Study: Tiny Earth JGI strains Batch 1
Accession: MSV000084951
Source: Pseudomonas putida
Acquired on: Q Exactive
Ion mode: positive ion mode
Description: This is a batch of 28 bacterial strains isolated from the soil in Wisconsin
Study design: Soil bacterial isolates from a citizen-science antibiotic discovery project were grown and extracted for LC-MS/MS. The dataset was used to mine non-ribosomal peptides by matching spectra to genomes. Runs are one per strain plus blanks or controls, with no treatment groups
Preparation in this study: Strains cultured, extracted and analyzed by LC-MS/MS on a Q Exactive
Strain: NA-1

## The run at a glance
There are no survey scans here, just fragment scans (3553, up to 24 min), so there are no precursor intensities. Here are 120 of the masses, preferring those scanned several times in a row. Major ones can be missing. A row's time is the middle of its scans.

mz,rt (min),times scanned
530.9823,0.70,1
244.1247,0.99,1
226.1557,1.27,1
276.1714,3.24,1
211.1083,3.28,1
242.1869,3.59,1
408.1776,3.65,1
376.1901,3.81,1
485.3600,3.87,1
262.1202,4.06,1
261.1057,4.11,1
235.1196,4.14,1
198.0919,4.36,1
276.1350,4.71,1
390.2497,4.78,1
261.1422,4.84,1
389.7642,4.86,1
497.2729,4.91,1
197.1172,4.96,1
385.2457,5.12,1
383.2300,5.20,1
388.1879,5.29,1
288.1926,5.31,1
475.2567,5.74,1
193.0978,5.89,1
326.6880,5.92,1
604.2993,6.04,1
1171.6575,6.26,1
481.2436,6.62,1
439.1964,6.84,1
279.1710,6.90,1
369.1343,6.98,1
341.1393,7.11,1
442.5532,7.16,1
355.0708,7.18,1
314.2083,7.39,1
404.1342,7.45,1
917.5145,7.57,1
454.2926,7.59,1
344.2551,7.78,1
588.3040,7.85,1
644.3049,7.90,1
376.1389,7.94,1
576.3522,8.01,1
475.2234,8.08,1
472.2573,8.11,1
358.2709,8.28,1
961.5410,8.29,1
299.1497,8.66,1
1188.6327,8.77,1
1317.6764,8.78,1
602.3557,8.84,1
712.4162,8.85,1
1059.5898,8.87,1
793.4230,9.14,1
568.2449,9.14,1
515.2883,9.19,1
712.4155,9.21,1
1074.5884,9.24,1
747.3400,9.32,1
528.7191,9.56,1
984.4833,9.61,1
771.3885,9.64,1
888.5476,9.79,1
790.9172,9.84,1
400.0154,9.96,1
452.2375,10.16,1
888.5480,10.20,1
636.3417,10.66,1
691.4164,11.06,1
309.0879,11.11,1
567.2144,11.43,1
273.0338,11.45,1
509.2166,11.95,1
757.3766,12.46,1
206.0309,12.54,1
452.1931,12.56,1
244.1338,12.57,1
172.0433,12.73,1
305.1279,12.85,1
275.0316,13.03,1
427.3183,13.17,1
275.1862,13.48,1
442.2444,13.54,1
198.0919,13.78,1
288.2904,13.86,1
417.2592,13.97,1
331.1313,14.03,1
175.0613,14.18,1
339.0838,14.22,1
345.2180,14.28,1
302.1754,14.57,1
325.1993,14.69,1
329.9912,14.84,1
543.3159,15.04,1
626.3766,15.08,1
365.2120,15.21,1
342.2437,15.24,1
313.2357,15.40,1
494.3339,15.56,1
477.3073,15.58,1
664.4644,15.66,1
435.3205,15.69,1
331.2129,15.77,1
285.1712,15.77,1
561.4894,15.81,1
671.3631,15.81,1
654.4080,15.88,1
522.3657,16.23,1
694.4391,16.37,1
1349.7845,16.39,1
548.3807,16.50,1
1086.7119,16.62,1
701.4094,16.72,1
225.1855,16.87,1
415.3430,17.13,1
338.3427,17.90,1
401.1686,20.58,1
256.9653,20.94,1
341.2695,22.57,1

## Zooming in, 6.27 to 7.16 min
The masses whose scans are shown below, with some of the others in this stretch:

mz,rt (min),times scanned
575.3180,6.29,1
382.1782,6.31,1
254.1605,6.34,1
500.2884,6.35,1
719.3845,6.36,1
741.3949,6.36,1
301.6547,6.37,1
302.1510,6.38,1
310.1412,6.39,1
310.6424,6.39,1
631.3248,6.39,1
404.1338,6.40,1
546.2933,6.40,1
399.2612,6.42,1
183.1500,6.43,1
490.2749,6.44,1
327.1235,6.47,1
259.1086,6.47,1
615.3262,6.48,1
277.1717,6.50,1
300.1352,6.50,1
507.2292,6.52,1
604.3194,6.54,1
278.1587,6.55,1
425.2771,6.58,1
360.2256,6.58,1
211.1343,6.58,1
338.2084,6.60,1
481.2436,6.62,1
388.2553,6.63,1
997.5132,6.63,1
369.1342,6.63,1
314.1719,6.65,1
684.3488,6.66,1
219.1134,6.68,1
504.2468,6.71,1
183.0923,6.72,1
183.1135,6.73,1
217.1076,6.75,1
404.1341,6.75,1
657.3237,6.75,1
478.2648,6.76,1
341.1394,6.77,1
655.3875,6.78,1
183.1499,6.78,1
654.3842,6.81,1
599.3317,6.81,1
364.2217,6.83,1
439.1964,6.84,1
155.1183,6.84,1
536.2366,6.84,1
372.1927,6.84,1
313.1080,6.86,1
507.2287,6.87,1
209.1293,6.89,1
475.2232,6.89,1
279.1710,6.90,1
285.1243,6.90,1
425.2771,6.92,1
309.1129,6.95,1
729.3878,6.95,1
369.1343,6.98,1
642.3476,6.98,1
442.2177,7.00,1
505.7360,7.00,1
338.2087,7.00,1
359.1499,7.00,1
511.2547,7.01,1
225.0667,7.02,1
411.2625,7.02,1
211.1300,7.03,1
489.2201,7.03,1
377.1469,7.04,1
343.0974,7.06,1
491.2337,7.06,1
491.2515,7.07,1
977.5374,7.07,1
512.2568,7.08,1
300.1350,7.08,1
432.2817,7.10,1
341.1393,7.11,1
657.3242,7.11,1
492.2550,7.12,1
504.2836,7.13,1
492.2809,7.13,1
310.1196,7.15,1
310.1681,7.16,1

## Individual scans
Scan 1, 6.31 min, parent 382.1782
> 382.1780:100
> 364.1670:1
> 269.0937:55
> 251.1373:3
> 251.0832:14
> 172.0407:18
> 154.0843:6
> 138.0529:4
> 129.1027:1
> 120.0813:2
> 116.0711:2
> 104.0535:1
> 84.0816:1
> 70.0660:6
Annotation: [M+Na]+ of C16H29N3O4S; a weak lead is Ile-Pro-Met, CCC(C)C(N)C(=O)N1CCCC1C(=O)NC(CCSC)C(=O)O or something close to it. Another ion of the same compound would help confirm this. (p = 0.51).
Assigned peaks:
- m/z 382.1780 precursor
- m/z 269.0937 C10H18N2NaO3S+
- m/z 251.1373 C11H20N2NaO3+
- m/z 251.0832 C10H16N2NaO2S+
- m/z 154.0843 C6H13NNaO2+
- m/z 138.0529 C5H9NNaO2+
- m/z 120.0813 C8H10N+
- m/z 70.0660 C4H8N+

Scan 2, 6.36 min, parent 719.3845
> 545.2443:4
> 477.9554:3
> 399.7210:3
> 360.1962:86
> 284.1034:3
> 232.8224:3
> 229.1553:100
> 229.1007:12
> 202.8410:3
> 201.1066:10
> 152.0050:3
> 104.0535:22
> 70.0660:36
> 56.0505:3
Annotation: Comes out with scan 1, and together they fit one molecule, C16H29N3O4S, as [M+Na]+ there and [2M+H]+ here. The ion is then C32H59N6O8S2+.
Assigned peaks:
- m/z 229.1553 C11H21N2O3+
- m/z 229.1007 C10H17N2O2S+
- m/z 201.1066 C9H17N2OS+
- m/z 104.0535 C4H10NS+
- m/z 70.0660 C4H8N+

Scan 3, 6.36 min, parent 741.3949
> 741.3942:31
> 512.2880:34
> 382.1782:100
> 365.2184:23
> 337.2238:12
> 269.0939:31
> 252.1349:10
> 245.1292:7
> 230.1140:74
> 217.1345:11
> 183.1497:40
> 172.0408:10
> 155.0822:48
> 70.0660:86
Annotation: Best ion formula, uncertain: C36H53N8O9+. (p = 0.60).
Candidates for C36H52N8O9 [M+H]+, with the chance of each:
- CCC(C)C(NC(=O)C1CCCN1C(=O)CNC(=O)C1CCCN1C(=O)C(N)Cc1ccccc1)C(=O)N1CCCC1C(=O)NC(CC(N)=O)C(=O)O, p=0.34
- not listed, p=0.66
Assigned peaks:
- m/z 741.3942 precursor
- m/z 365.2184 C17H33O8+
- m/z 269.0939 C15H13N2O3+
- m/z 252.1349 C12H18N3O3+
- m/z 245.1292 C14H17N2O2+
- m/z 230.1140 C9H16N3O4+
- m/z 217.1345 C13H17N2O+
- m/z 183.1497 C10H19N2O+
- m/z 172.0408 C10H6NO2+
- m/z 155.0822 C7H11N2O2+
- m/z 70.0660 C4H8N+

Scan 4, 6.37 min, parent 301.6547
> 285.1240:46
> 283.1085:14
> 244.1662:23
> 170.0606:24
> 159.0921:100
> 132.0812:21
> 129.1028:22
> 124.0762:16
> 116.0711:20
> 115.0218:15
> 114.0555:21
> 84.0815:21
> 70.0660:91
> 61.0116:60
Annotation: Low-mass fragments fit 84.0815 C5H10N+.

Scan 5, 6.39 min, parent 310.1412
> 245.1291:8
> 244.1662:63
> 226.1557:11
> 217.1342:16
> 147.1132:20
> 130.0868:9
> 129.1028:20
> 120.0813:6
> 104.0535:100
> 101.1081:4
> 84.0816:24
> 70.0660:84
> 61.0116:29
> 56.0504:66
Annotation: Low-mass fragments fit 147.1132 C6H15N2O2+, 130.0868 C6H12NO2+, 129.1028 C6H13N2O+, 120.0813 C8H10N+, 84.0816 C5H10N+.

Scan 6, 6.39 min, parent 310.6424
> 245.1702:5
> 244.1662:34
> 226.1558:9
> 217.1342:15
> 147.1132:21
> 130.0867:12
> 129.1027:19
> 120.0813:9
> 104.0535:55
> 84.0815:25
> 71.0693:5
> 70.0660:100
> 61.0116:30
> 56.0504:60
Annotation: Low-mass fragments fit 84.0815 C5H10N+.

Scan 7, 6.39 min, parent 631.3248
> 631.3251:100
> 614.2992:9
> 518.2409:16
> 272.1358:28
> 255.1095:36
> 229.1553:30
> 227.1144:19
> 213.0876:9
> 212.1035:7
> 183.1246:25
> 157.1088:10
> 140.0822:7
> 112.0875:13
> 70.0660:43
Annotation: Likely formula C26H46N8O8S ([M+H]+, ion C26H47N8O8S+). (p = 0.91).
Candidates for C26H46N8O8S [M+H]+, with the chance of each:
- CSCCC(NC(=O)C(CC(=O)O)NC(=O)C(N)CCCNC(=N)N)C(=O)N1CCCC1C(=O)NC(CC(C)C)C(=O)O (in silico), p=0.11
- not listed, p=0.89
Assigned peaks:
- m/z 631.3251 precursor
- m/z 614.2992 C26H44N7O8S+ (NH3 lost)
- m/z 518.2409 C20H36N7O7S+
- m/z 229.1553 C11H21N2O3+
- m/z 212.1035 C9H14N3O3+
- m/z 183.1246 C8H15N4O+
- m/z 157.1088 C6H13N4O+
- m/z 140.0822 C6H10N3O+
- m/z 112.0875 C5H10N3+
- m/z 70.0660 C4H8N+

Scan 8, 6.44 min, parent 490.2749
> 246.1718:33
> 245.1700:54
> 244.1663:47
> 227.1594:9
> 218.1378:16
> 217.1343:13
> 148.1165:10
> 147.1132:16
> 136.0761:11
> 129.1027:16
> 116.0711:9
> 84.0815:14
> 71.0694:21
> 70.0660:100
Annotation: Low-mass fragments fit 147.1132 C6H15N2O2+, 136.0761 C8H10NO+, 129.1027 C6H13N2O+, 116.0711 C5H10NO2+, 84.0815 C5H10N+.

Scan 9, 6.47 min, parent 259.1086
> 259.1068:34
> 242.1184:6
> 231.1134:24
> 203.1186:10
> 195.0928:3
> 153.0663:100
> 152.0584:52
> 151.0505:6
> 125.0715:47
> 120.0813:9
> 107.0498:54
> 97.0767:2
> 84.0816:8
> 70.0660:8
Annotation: Ranked ion formulas (unconfirmed): C14H15N2O3+, score 0.86. The first would be C14H14N2O3 as [M+H]+. Assuming C14H15N2O3+: peaks explained: 231.1134 C13H15N2O2+, 203.1186 C12H15N2O+, 153.0663 C7H9N2O2+, 151.0505 C7H7N2O2+, 125.0715 C6H9N2O+, 120.0813 C8H10N+, 107.0498 C7H7O+, 84.0816 C5H10N+, 70.0660 C4H8N+. Precursor loses CO to 231.1134.

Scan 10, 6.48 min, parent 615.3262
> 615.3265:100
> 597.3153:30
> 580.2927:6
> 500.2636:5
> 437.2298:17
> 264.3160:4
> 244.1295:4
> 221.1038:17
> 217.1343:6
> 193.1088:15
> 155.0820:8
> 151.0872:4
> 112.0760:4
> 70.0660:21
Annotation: Precursor loses H2O to 597.3153. Low-mass fragments fit 155.0820 C7H11N2O2+, 151.0872 C8H11N2O+, 112.0760 C6H10NO+.

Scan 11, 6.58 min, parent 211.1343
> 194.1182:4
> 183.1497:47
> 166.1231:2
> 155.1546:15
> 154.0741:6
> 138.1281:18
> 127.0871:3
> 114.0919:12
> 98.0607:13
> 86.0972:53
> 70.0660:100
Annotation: Low-mass fragments fit 86.0972 C5H12N+.

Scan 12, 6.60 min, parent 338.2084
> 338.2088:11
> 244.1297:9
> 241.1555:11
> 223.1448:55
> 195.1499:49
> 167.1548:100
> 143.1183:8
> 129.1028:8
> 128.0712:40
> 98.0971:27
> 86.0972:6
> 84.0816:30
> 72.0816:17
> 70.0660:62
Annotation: Best ion formula, uncertain: C17H28N3O4+. (p = 0.77).
Assigned peaks:
- m/z 338.2088 precursor
- m/z 244.1297 C10H18N3O4+ (C7H10 lost)
- m/z 241.1555 C12H21N2O3+ (C5H7NO lost)
- m/z 223.1448 C12H19N2O2+
- m/z 195.1499 C11H19N2O+
- m/z 167.1548 C10H19N2+
- m/z 143.1183 C7H15N2O+
- m/z 129.1028 C6H13N2O+
- m/z 128.0712 C6H10NO2+
- m/z 98.0971 C6H12N+
- m/z 86.0972 C5H12N+
- m/z 84.0816 C5H10N+
- m/z 72.0816 C4H10N+
- m/z 70.0660 C4H8N+

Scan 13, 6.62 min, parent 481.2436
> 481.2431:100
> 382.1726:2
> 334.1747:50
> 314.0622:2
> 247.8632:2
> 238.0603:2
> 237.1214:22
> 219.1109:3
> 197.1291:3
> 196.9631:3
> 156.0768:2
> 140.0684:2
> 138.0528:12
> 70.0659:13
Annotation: Likely formula C24H34N4O5 ([M+Na]+, ion C24H34N4NaO5+). (p = 0.94). Class: Polypeptides.
Candidates for C24H34N4O5 [M+Na]+, with the chance of each:
- CC(C)C(N)C(=O)N1CCCC1C(=O)N1CCCC1C(=O)NC(Cc1ccccc1)C(=O)O (in silico), p=0.22
- not listed, p=0.78
Assigned peaks:
- m/z 481.2431 precursor
- m/z 334.1747 C15H25N3NaO4+
- m/z 238.0603 C11H9N3NaO2+
- m/z 219.1109 C10H16N2NaO2+
- m/z 197.1291 C10H17N2O2+
- m/z 156.0768 C6H10N3O2+
- m/z 140.0684 C5H11NNaO2+
- m/z 138.0528 C5H9NNaO2+
- m/z 70.0659 C4H8N+

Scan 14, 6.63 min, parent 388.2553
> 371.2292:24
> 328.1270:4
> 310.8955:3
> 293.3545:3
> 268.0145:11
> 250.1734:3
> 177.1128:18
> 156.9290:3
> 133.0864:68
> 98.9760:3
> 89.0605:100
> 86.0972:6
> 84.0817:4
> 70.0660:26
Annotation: Composition C16H38NO9+; not identified further. (p = 0.99). Class: Organooxygen compounds.
Assigned peaks:
- m/z 371.2292 C16H35O9+ (NH3 lost)
- m/z 177.1128 C8H17O4+
- m/z 133.0864 C6H13O3+
- m/z 89.0605 C4H9O2+

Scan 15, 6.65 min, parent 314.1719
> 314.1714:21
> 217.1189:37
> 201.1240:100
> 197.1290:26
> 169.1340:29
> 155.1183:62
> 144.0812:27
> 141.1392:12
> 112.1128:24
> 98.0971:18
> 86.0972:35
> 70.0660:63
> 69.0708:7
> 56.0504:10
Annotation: Best ion formula, uncertain: C14H24N3O5+. Possibly formed in the source. (p = 0.84).
Assigned peaks:
- m/z 314.1714 precursor
- m/z 217.1189 C9H17N2O4+ (C5H7NO lost)
- m/z 201.1240 C9H17N2O3+
- m/z 197.1290 C10H17N2O2+
- m/z 169.1340 C9H17N2O+
- m/z 155.1183 C8H15N2O+
- m/z 144.0812 C10H10N+
- m/z 141.1392 C8H17N2+
- m/z 112.1128 C7H14N+
- m/z 98.0971 C6H12N+
- m/z 86.0972 C5H12N+
- m/z 70.0660 C4H8N+
- m/z 69.0708 C5H9+
- m/z 56.0504 C3H6N+

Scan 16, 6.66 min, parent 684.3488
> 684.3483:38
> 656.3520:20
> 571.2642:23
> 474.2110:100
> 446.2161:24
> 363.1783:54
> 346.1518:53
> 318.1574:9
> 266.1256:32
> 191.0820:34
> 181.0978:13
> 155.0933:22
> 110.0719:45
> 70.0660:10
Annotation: Best ion formula, uncertain: C32H46N9O8+. (p = 0.64).
Assigned peaks:
- m/z 684.3483 precursor
- m/z 571.2642 C26H35N8O7+
- m/z 474.2110 C21H28N7O6+
- m/z 446.2161 C20H28N7O5+
- m/z 318.1574 C15H20N5O3+
- m/z 266.1256 C11H16N5O3+
- m/z 191.0820 C10H11N2O2+
- m/z 181.0978 C9H13N2O2+
- m/z 155.0933 C6H11N4O+
- m/z 110.0719 C5H8N3+
- m/z 70.0660 C4H8N+

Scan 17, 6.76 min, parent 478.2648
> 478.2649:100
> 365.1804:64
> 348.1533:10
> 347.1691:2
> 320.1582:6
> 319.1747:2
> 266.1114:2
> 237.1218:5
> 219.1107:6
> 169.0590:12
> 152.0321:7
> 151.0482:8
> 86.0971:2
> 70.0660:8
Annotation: Likely formula C21H37N5O6 ([M+Na]+, ion C21H37N5NaO6+). (p = 0.98).
Assigned peaks:
- m/z 478.2649 precursor
- m/z 365.1804 C15H26N4NaO5+
- m/z 320.1582 C11H22N5O6+
- m/z 237.1218 C10H18N2NaO3+
- m/z 219.1107 C10H16N2NaO2+
- m/z 169.0590 C5H10N2NaO3+
- m/z 152.0321 C5H7NNaO3+
- m/z 151.0482 C5H8N2NaO2+
- m/z 70.0660 C4H8N+

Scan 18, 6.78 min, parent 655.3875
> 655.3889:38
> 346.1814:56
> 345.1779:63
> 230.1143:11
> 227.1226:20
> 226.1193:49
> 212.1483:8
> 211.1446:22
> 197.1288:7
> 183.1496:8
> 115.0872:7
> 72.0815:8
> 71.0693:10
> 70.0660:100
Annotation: Likely formula C30H51N7O9 ([M+H]+, ion C30H52N7O9+). The selected precursor is its M+1 isotope peak. (p = 0.87)

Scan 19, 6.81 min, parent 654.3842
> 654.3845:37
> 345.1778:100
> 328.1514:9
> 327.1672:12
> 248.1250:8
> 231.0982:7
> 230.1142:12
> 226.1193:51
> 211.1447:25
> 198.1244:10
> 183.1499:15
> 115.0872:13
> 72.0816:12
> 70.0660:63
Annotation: Likely formula C30H51N7O9 ([M+H]+, ion C30H52N7O9+). (p = 0.99).
Assigned peaks:
- m/z 654.3845 precursor
- m/z 345.1778 C14H25N4O6+
- m/z 328.1514 C14H22N3O6+
- m/z 248.1250 C9H18N3O5+
- m/z 231.0982 C9H15N2O5+
- m/z 230.1142 C9H16N3O4+
- m/z 226.1193 C10H16N3O3+
- m/z 211.1447 C11H19N2O2+
- m/z 198.1244 C9H16N3O2+
- m/z 183.1499 C10H19N2O+
- m/z 115.0872 C5H11N2O+
- m/z 72.0816 C4H10N+
- m/z 70.0660 C4H8N+

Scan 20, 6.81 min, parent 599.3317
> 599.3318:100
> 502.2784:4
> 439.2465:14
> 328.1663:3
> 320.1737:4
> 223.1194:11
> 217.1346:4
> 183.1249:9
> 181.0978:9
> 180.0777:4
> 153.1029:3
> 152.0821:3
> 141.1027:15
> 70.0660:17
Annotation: Likely formula C29H42N8O6 ([M+H]+, ion C29H43N8O6+). (p = 0.93).
Assigned peaks:
- m/z 599.3318 precursor
- m/z 502.2784 C24H36N7O5+ (C5H7NO lost)
- m/z 439.2465 C23H31N6O3+
- m/z 328.1663 C18H22N3O3+
- m/z 320.1737 C15H22N5O3+
- m/z 217.1346 C13H17N2O+
- m/z 183.1249 C8H15N4O+
- m/z 181.0978 C9H13N2O2+
- m/z 180.0777 C8H10N3O2+
- m/z 153.1029 C8H13N2O+
- m/z 152.0821 C7H10N3O+
- m/z 141.1027 C7H13N2O+
- m/z 70.0660 C4H8N+

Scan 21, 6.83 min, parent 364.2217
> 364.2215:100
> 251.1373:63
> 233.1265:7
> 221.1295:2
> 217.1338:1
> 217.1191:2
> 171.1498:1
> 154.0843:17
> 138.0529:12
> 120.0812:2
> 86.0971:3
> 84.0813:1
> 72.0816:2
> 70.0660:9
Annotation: Likely formula C17H31N3O4 ([M+Na]+, ion C17H31N3NaO4+). (p = 0.99). Class: Carboxylic acids and derivatives.
Candidates for C17H31N3O4 [M+Na]+, with the chance of each:
- diprotin A, CCC(C)C(N)C(=O)N1CCCC1C(=O)NC(C(=O)O)C(C)CC, p=0.13
- not listed, p=0.87
Assigned peaks:
- m/z 364.2215 precursor
- m/z 251.1373 C11H20N2NaO3+
- m/z 233.1265 C11H18N2NaO2+
- m/z 154.0843 C6H13NNaO2+
- m/z 138.0529 C5H9NNaO2+
- m/z 70.0660 C4H8N+

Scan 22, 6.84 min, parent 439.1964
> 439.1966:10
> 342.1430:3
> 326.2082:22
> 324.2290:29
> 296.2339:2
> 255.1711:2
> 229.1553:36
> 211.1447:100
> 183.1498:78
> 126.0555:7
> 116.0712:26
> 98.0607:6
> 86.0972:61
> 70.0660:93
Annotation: Likely formula C21H28N4O5 ([M+Na]+, ion C21H28N4NaO5+). (p = 0.93). Class: Polypeptides. Another ion of the same compound would help confirm this.
Assigned peaks:
- m/z 439.1966 precursor
- m/z 229.1553 C11H21N2O3+
- m/z 211.1447 C11H19N2O2+
- m/z 183.1498 C10H19N2O+
- m/z 126.0555 C6H8NO2+
- m/z 116.0712 C5H10NO2+
- m/z 98.0607 C5H8NO+
- m/z 86.0972 C5H12N+
- m/z 70.0660 C4H8N+

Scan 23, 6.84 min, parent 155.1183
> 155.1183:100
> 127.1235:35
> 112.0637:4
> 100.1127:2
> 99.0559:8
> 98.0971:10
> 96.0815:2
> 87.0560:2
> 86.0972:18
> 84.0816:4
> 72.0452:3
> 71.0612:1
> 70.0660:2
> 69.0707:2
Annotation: Composition C8H15N2O+; not identified further. (p = 1.00).
Assigned peaks:
- m/z 155.1183 precursor
- m/z 127.1235 C7H15N2+ (CO lost)
- m/z 100.1127 C6H14N+ (C2HNO lost)
- m/z 99.0559 C4H7N2O+ (C4H8 lost)
- m/z 98.0971 C6H12N+ (C2H3NO lost)
- m/z 96.0815 C6H10N+ (C2H5NO lost)
- m/z 87.0560 C3H7N2O+ (C5H8 lost)
- m/z 86.0972 C5H12N+ (C3H3NO lost)
- m/z 84.0816 C5H10N+ (C3H5NO lost)
- m/z 72.0452 C3H6NO+ (C5H9N lost)
- m/z 70.0660 C4H8N+ (C4H7NO lost)
- m/z 69.0707 C5H9+ (C3H6N2O lost)

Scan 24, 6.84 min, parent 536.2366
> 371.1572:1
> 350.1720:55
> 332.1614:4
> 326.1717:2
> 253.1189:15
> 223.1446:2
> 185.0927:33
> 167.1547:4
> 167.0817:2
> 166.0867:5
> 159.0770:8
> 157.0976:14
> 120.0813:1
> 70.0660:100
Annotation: Low-mass fragments fit 159.0770 C6H11N2O3+, 157.0976 C7H13N2O2+.

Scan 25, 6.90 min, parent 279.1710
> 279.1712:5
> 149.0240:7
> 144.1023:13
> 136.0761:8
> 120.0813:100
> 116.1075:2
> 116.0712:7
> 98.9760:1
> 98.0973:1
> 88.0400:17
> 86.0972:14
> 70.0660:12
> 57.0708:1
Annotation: [M+H]+ of C15H22N2O3; a weak lead is H-Leu-Phe-OH, CC(C)CC(N)C(=O)NC(Cc1ccccc1)C(=O)O or something close to it. (p = 0.64). Class: Carboxylic acids and derivatives.
Candidates for C15H22N2O3 [M+H]+, with the chance of each:
- H-Leu-Phe-OH, CC(C)CC(N)C(=O)NC(Cc1ccccc1)C(=O)O, p=0.14
- Phenylalanylisoleucine, CCC(C)C(NC(=O)C(N)Cc1ccccc1)C(=O)O, p=0.11
- H-Ile-Phe, CCC(C)C(N)C(=O)NC(Cc1ccccc1)C(=O)O, p=0.08
- H-Phe-Leu-OH, CC(C)CC(NC(=O)C(N)Cc1ccccc1)C(=O)O, p=0.03
- not listed, p=0.64
Assigned peaks:
- m/z 279.1712 precursor
- m/z 149.0240 C8H5O3+
- m/z 144.1023 C7H14NO2+
- m/z 136.0761 C8H10NO+
- m/z 120.0813 C8H10N+
- m/z 116.0712 C5H10NO2+
- m/z 88.0400 C3H6NO2+
- m/z 86.0972 C5H12N+
- m/z 70.0660 C4H8N+

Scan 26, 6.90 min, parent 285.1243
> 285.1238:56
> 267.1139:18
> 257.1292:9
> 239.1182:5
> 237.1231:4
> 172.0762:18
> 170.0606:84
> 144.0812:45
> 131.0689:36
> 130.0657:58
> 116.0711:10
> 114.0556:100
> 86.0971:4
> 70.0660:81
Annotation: Composition C16H17N2O3+; not identified further. (p = 0.99). Class: Carboxylic acids and derivatives.
Candidates for C16H18N2O4 [M+H-H2O]+, with the chance of each:
- O=C(O)C1CCCN1C(=O)C(O)Cc1c[nH]c2ccccc12 (in silico), p=0.13
- not listed, p=0.87
Assigned peaks:
- m/z 285.1238 precursor
- m/z 267.1139 C16H15N2O2+ (H2O lost)
- m/z 257.1292 C15H17N2O2+ (CO lost)
- m/z 239.1182 C15H15N2O+ (CH2O2 lost)
- m/z 172.0762 C11H10NO+
- m/z 170.0606 C11H8NO+
- m/z 144.0812 C10H10N+
- m/z 130.0657 C9H8N+
- m/z 116.0711 C5H10NO2+
- m/z 114.0556 C5H8NO2+
- m/z 70.0660 C4H8N+

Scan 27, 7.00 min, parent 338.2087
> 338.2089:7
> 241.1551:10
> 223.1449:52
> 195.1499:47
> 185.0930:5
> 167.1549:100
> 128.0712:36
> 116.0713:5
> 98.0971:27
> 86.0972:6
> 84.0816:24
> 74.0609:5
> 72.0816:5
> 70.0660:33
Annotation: Likely formula C17H27N3O4 ([M+H]+, ion C17H28N3O4+). (p = 0.95). Class: Carboxylic acids and derivatives.
Assigned peaks:
- m/z 338.2089 precursor
- m/z 241.1551 C12H21N2O3+ (C5H7NO lost)
- m/z 223.1449 C12H19N2O2+
- m/z 195.1499 C11H19N2O+
- m/z 185.0930 C8H13N2O3+
- m/z 167.1549 C10H19N2+
- m/z 128.0712 C6H10NO2+
- m/z 116.0713 C5H10NO2+
- m/z 98.0971 C6H12N+
- m/z 86.0972 C5H12N+
- m/z 84.0816 C5H10N+
- m/z 74.0609 C3H8NO+
- m/z 72.0816 C4H10N+
- m/z 70.0660 C4H8N+

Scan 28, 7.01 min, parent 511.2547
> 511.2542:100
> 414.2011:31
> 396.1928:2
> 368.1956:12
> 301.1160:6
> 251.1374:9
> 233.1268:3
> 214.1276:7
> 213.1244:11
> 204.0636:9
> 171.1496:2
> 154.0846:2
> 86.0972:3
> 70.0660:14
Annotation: Likely formula C25H36N4O6 ([M+Na]+, ion C25H36N4NaO6+). (p = 0.97). Class: Polypeptides.
Candidates for C25H36N4O6 [M+Na]+, with the chance of each:
- CC(C)CC(N)C(=O)N1CCCC1C(=O)NC(Cc1ccc(O)cc1)C(=O)N1CCCC1C(=O)O, p=0.11
- CCC(C)C(N)C(=O)N1CCCC1C(=O)NC(Cc1ccc(O)cc1)C(=O)N1CCCC1C(=O)O (in silico), p=0.08
- not listed, p=0.81
Assigned peaks:
- m/z 511.2542 precursor
- m/z 414.2011 C20H29N3NaO5+ (C5H7NO lost)
- m/z 396.1928 C22H26N3O4+
- m/z 368.1956 C19H27N3NaO3+
- m/z 301.1160 C11H17N4O6+
- m/z 251.1374 C11H20N2NaO3+
- m/z 233.1268 C11H18N2NaO2+
- m/z 213.1244 C10H17N2O3+
- m/z 204.0636 C9H11NNaO3+
- m/z 171.1496 C9H19N2O+
- m/z 154.0846 C6H13NNaO2+
- m/z 86.0972 C5H12N+
- m/z 70.0660 C4H8N+

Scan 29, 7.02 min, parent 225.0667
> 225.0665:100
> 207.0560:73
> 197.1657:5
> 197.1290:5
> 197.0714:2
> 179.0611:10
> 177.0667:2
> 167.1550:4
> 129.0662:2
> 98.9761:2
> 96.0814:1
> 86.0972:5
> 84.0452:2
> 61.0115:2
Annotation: Likely phenazine-1-carboxylic acid, O=C(O)c1cccc2nc3ccccc3nc12 or a close isomer (C13H8N2O2, [M+H]+). (p = 0.88). Class: Diazanaphthalenes.
Candidates for C13H8N2O2 [M+H]+, with the chance of each:
- phenazine-1-carboxylic acid, O=C(O)c1cccc2nc3ccccc3nc12, p=0.47
- not listed, p=0.53
Assigned peaks:
- m/z 225.0665 precursor
- m/z 207.0560 C13H7N2O+ (H2O lost)
- m/z 179.0611 C12H7N2+ (CH2O2 lost)

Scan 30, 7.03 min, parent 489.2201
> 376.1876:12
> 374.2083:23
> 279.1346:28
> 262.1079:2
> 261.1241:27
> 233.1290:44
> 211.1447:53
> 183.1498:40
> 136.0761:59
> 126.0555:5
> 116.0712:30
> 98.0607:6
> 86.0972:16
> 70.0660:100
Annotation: Low-mass fragments fit 136.0761 C8H10NO+, 126.0555 C6H8NO2+, 116.0712 C5H10NO2+, 98.0607 C5H8NO+, 86.0972 C5H12N+.

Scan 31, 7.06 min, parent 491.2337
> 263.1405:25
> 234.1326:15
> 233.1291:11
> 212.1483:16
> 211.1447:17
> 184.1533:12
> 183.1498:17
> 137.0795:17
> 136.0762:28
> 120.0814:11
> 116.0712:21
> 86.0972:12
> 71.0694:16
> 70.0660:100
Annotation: Likely formula C24H34N4O5S ([M+H]+, ion C24H35N4O5S+). (p = 0.95). Class: Polypeptides.
Candidates for C24H34N4O5S [M+H]+, with the chance of each:
- CSCCC(N)C(=O)N1CCCC1C(=O)NC(Cc1ccccc1)C(=O)N1CCCC1C(=O)O (in silico), p=0.16
- not listed, p=0.84
Assigned peaks:
- m/z 263.1405 C14H19N2O3+
- m/z 234.1326 C14H20NS+
- m/z 233.1291 C13H17N2O2+
- m/z 212.1483 C12H22NS+
- m/z 211.1447 C11H19N2O2+
- m/z 183.1498 C10H19N2O+
- m/z 136.0762 C8H10NO+
- m/z 120.0814 C8H10N+
- m/z 116.0712 C5H10NO2+
- m/z 86.0972 C5H12N+
- m/z 70.0660 C4H8N+

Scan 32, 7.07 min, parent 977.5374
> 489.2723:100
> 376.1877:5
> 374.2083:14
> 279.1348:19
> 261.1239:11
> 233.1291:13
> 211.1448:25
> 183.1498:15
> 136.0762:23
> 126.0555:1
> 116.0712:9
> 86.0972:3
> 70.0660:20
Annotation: Comes out with scan 28, and together they fit one molecule, C25H36N4O6, as [M+Na]+ there and [2M+H]+ here. So this ion is probably C50H73N8O12+.
Assigned peaks:
- m/z 376.1877 C19H26N3O5+
- m/z 374.2083 C20H28N3O4+
- m/z 279.1348 C14H19N2O4+
- m/z 261.1239 C14H17N2O3+
- m/z 233.1291 C13H17N2O2+
- m/z 211.1448 C11H19N2O2+
- m/z 183.1498 C10H19N2O+
- m/z 136.0762 C8H10NO+
- m/z 116.0712 C5H10NO2+
- m/z 70.0660 C4H8N+

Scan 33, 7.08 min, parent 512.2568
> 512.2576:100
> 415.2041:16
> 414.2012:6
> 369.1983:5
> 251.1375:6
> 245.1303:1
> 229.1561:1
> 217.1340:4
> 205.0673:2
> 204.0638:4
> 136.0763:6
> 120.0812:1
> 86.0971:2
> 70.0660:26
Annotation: Likely formula C25H36N4O6 ([M+Na]+, ion C25H36N4NaO6+). (p = 0.85) Class: Polypeptides. The selected precursor is its M+1 isotope peak.

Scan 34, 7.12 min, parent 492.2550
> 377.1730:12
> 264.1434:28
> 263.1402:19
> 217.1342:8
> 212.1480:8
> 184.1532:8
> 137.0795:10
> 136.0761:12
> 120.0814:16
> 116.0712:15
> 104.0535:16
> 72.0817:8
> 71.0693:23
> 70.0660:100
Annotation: Likely formula C24H34N4O7 ([M+H]+, ion C24H35N4O7+). The selected precursor is its M+1 isotope peak. (p = 0.85)

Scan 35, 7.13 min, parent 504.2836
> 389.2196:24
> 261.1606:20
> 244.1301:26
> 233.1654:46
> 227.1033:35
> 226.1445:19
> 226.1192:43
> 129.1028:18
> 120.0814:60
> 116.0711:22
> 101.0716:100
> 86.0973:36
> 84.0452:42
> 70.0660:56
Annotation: Likely formula C25H37N5O6 ([M+H]+, ion C25H38N5O6+). (p = 0.98). Class: Carboxylic acids and derivatives.
Candidates for C25H37N5O6 [M+H]+, with the chance of each:
- CC(C)CC(NC(=O)C(N)Cc1ccccc1)C(=O)NC(CCC(N)=O)C(=O)N1CCCC1C(=O)O (in silico), p=0.19
- not listed, p=0.81
Assigned peaks:
- m/z 389.2196 C20H29N4O4+
- m/z 261.1606 C15H21N2O2+
- m/z 244.1301 C10H18N3O4+
- m/z 233.1654 C14H21N2O+
- m/z 227.1033 C10H15N2O4+
- m/z 226.1445 C12H20NO3+
- m/z 226.1192 C10H16N3O3+
- m/z 129.1028 C6H13N2O+
- m/z 120.0814 C8H10N+
- m/z 116.0711 C5H10NO2+
- m/z 101.0716 C4H9N2O+
- m/z 86.0973 C5H12N+
- m/z 84.0452 C4H6NO+
- m/z 70.0660 C4H8N+

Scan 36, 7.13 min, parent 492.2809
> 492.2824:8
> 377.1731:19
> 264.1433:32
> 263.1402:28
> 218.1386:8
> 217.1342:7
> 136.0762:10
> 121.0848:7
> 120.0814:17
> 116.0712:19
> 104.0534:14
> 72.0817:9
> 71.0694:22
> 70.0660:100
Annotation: Best ion formula, uncertain: C22H39N5NaO6+. This spectrum alone may not be enough to confirm it. (p = 0.70).
Assigned peaks:
- m/z 492.2824 precursor
- m/z 264.1433 C10H19N5NaO2+
- m/z 263.1402 C14H19N2O3+
- m/z 218.1386 C9H17N5Na+
- m/z 217.1342 C13H17N2O+
- m/z 136.0762 C8H10NO+
- m/z 120.0814 C8H10N+
- m/z 116.0712 C5H10NO2+
- m/z 72.0817 C4H10N+
- m/z 70.0660 C4H8N+

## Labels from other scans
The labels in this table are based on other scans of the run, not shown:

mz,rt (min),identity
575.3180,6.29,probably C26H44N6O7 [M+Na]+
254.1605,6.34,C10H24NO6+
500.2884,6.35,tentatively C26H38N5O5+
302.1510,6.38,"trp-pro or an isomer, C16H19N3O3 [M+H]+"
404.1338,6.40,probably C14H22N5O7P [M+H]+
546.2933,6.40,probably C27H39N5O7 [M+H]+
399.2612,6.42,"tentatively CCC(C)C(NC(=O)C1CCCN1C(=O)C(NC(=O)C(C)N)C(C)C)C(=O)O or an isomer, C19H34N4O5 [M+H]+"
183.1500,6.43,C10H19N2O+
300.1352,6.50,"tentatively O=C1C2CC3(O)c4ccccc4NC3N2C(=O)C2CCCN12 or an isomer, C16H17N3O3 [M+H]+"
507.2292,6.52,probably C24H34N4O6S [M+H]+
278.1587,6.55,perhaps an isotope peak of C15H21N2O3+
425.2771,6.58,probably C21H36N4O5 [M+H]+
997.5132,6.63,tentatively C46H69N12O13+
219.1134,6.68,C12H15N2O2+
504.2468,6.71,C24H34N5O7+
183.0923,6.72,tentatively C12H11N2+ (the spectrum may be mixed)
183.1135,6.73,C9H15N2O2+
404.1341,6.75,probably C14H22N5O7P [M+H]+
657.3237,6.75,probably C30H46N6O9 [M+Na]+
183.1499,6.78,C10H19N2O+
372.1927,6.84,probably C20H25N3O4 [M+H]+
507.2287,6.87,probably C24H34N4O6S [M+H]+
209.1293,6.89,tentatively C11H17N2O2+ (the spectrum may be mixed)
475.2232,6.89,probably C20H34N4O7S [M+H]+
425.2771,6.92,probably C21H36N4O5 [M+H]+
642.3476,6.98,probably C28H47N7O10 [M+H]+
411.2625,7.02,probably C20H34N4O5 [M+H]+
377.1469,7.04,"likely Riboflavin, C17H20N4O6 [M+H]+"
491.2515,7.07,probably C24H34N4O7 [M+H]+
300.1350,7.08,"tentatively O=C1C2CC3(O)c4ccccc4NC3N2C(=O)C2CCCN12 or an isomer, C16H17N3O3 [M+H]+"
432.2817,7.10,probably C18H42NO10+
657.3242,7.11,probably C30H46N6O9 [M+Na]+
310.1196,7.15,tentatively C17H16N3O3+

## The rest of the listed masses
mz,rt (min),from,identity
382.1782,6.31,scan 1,"tentatively Ile-Pro-Met or an isomer, C16H29N3O4S [M+Na]+"
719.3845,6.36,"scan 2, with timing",probably [2M+H]+ of the molecule that gives 382.1782 (tentatively Ile-Pro-Met or an isomer)
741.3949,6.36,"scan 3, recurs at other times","tentatively C36H53N8O9+ (perhaps background, or a peak's tail)"
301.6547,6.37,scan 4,no label
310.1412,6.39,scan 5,no label
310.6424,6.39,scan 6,no label
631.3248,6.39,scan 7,probably C26H46N8O8S [M+H]+
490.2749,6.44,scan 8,no label
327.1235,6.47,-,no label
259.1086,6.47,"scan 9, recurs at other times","no label (perhaps background, or a peak's tail)"
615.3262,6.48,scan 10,no label
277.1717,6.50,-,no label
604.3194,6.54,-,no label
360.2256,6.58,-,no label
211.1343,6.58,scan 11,no label
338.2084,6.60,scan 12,tentatively C17H28N3O4+
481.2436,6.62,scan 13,probably C24H34N4O5 [M+Na]+
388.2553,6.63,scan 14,C16H38NO9+
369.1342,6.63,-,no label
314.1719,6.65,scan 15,tentatively C14H24N3O5+
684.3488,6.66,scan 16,tentatively C32H46N9O8+
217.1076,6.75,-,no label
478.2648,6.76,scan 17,probably C21H37N5O6 [M+Na]+
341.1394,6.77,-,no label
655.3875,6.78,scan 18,perhaps an isotope peak of C30H52N7O9+
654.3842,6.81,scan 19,probably C30H51N7O9 [M+H]+
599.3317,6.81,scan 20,probably C29H42N8O6 [M+H]+
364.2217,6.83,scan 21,probably C17H31N3O4 [M+Na]+
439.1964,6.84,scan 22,probably C21H28N4O5 [M+Na]+
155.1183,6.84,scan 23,C8H15N2O+
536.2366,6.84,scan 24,no label
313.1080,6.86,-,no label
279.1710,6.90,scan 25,"tentatively H-Leu-Phe-OH or an isomer, C15H22N2O3 [M+H]+"
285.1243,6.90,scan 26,C16H17N2O3+
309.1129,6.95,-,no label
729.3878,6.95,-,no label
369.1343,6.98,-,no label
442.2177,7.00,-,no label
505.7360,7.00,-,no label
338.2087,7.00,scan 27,probably C17H27N3O4 [M+H]+
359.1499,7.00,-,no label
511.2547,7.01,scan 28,probably C25H36N4O6 [M+Na]+
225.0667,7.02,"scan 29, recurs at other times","likely phenazine-1-carboxylic acid or an isomer, C13H8N2O2 [M+H]+ (perhaps background, or a peak's tail)"
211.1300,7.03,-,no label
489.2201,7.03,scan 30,no label
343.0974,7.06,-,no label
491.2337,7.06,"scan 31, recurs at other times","probably C24H34N4O5S [M+H]+ (perhaps background, or a peak's tail)"
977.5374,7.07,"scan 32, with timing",probably [2M+H]+ of the molecule that gives 511.2547 (C25H36N4O6)
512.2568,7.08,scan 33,perhaps an isotope peak of C25H36N4NaO6+
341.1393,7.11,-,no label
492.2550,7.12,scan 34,perhaps an isotope peak of C24H35N4O7+
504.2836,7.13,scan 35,probably C25H37N5O6 [M+H]+
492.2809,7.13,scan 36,tentatively C22H39N5NaO6+
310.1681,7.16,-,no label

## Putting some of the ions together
- At 6.31 min, 2 masses probably come from one molecule, tentatively Ile-Pro-Met or an isomer (C16H29N3O4S): 382.1782 [M+Na]+ and 719.3845 [2M+H]+.
- At 7.01 min, 2 masses probably come from one molecule, C25H36N4O6: 511.2547 [M+Na]+ and 977.5374 [2M+H]+.